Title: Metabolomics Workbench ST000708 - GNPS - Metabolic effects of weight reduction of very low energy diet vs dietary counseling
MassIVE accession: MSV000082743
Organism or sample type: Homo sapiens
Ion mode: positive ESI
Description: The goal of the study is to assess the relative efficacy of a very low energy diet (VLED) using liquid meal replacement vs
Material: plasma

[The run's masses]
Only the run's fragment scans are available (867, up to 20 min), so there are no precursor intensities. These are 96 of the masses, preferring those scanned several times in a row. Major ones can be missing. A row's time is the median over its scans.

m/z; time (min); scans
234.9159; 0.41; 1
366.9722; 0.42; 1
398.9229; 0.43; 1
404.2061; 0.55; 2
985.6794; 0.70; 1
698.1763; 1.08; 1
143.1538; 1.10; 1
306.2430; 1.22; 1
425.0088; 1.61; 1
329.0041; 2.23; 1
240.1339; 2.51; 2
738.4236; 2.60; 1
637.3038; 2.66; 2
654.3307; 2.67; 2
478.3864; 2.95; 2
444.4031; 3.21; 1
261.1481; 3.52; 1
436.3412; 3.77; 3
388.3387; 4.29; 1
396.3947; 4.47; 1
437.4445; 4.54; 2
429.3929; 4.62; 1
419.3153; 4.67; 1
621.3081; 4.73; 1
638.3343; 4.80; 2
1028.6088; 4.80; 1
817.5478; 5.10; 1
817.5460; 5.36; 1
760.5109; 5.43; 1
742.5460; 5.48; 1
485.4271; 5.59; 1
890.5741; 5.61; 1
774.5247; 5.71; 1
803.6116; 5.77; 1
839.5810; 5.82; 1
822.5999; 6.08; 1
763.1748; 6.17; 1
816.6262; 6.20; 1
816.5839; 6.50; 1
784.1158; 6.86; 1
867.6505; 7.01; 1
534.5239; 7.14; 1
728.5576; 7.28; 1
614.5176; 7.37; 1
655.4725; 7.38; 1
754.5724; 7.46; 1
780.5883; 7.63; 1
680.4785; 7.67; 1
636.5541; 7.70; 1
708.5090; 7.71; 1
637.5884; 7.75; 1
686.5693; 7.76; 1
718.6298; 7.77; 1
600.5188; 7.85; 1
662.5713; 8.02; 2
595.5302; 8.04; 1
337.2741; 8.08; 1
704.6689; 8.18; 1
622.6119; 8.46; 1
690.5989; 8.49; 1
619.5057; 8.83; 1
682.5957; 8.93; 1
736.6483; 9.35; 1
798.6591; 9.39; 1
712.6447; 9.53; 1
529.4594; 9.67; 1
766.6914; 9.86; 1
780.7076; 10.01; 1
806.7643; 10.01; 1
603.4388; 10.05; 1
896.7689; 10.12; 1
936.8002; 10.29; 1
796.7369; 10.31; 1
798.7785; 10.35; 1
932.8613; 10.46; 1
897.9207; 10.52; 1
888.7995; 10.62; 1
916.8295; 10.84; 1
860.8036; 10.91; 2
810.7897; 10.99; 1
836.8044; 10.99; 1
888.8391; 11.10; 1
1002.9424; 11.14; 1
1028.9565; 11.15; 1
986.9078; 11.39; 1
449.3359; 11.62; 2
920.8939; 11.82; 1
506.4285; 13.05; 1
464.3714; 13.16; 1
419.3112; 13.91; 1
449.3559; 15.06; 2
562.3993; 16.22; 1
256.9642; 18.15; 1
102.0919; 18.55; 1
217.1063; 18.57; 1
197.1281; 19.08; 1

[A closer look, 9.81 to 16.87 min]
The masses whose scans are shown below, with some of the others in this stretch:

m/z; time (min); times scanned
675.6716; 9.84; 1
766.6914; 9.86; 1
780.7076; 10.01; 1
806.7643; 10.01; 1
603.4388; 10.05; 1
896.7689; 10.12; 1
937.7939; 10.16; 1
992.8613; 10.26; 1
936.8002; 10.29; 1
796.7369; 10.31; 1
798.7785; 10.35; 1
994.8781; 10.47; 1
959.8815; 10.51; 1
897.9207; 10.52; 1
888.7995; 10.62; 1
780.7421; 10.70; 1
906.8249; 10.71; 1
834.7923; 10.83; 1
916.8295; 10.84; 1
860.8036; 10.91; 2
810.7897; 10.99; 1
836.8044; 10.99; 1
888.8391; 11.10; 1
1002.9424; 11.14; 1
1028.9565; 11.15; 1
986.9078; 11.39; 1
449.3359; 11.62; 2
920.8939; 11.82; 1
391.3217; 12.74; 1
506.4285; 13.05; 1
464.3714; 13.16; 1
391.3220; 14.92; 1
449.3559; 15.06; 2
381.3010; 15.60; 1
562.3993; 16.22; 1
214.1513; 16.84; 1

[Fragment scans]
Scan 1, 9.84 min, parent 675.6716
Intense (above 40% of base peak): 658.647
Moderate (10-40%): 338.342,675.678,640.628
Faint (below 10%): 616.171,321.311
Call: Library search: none. Tentative formulas, best first: C44H87N2O2+ 0.79; C42H88N2NaO2+ 0.10. Under C44H87N2O2+: fragments: 658.647 C44H84NO2+, 338.342 C22H44NO+. Mass differences fit NH3 to 658.647.

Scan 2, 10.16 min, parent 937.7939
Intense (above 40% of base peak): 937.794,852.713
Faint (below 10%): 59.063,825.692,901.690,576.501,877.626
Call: Composition C59H105N2O6+; not identified further. This ion alone may not settle the call.

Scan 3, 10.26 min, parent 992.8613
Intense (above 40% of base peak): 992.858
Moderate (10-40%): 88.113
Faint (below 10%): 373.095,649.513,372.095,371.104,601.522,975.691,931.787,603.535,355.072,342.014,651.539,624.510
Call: Tentative composition C64H114NO6+.

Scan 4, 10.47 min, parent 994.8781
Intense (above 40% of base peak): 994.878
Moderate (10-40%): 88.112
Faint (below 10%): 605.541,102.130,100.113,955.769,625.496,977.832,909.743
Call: Tentative composition C64H116NO6+. A better scan would help confirm this.

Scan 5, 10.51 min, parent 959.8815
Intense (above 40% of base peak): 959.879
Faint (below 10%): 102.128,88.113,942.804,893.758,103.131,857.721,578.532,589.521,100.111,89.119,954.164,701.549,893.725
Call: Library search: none. No confident formula. Small ions: 102.128 C6H16N+, 88.113 C5H14N+.

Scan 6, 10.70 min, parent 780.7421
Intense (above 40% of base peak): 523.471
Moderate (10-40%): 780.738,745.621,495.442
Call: Tentative composition C49H98NO5+.
Fragment ions: 780.738: precursor; 523.471: C33H63O4+; 495.442: C31H59O4+

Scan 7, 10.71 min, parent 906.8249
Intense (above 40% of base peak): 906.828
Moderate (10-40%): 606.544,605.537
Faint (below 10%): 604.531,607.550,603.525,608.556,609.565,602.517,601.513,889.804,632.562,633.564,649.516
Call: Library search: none. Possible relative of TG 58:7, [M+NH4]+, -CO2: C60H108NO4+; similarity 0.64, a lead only. No confident formula.

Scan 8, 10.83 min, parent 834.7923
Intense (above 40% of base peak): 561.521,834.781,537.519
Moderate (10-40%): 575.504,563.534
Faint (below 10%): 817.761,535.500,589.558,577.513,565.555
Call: Tentative composition C53H104NO5+. A better scan would help confirm this.
Fragment ions: 834.781: precursor; 817.761: C53H101O5+; 565.555: C37H73O3+; 561.521: C37H69O3+

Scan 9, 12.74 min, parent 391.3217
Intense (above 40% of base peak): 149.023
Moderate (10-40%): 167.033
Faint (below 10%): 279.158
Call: Ion C25H43O3+, likely [M+H]+ of C25H42O3; structure open.

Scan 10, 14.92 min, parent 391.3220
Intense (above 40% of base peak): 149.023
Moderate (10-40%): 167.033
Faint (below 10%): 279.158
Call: Ion C25H43O3+, likely [M+H]+ of C25H42O3; structure open.

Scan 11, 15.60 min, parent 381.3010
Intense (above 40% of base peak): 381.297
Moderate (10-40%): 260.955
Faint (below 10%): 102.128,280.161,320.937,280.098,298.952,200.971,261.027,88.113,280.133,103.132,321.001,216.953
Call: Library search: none. No confident formula. Small ions: 102.128 C6H16N+, 88.113 C5H14N+.

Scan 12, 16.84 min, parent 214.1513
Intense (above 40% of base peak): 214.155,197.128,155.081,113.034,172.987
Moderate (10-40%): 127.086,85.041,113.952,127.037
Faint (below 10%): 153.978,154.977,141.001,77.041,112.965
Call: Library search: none. No confident formula.

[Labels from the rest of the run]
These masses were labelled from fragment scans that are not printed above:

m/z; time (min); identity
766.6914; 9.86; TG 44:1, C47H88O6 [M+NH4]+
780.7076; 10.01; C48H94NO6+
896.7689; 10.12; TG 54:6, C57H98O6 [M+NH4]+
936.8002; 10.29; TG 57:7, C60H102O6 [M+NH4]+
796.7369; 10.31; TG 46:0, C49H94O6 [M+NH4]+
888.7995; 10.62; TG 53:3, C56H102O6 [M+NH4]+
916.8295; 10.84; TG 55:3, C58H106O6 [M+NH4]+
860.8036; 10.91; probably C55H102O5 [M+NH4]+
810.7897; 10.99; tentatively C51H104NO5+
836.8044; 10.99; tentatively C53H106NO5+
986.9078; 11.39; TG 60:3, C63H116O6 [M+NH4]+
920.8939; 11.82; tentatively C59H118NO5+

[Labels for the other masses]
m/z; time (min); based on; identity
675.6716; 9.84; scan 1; no label
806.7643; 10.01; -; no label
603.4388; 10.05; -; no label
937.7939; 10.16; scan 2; probably C59H105N2O6+
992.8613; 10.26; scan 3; tentatively C64H114NO6+
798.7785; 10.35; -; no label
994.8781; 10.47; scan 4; tentatively C64H116NO6+
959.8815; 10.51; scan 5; no label
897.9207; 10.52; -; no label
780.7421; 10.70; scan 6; tentatively C49H98NO5+
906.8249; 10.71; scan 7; no label
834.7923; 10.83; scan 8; tentatively C53H104NO5+
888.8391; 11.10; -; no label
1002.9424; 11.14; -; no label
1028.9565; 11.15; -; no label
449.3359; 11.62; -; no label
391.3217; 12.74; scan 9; probably C25H42O3 [M+H]+
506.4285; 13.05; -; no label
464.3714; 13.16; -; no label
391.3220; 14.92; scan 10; probably C25H42O3 [M+H]+
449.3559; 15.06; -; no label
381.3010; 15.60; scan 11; no label
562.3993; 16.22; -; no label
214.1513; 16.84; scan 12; no label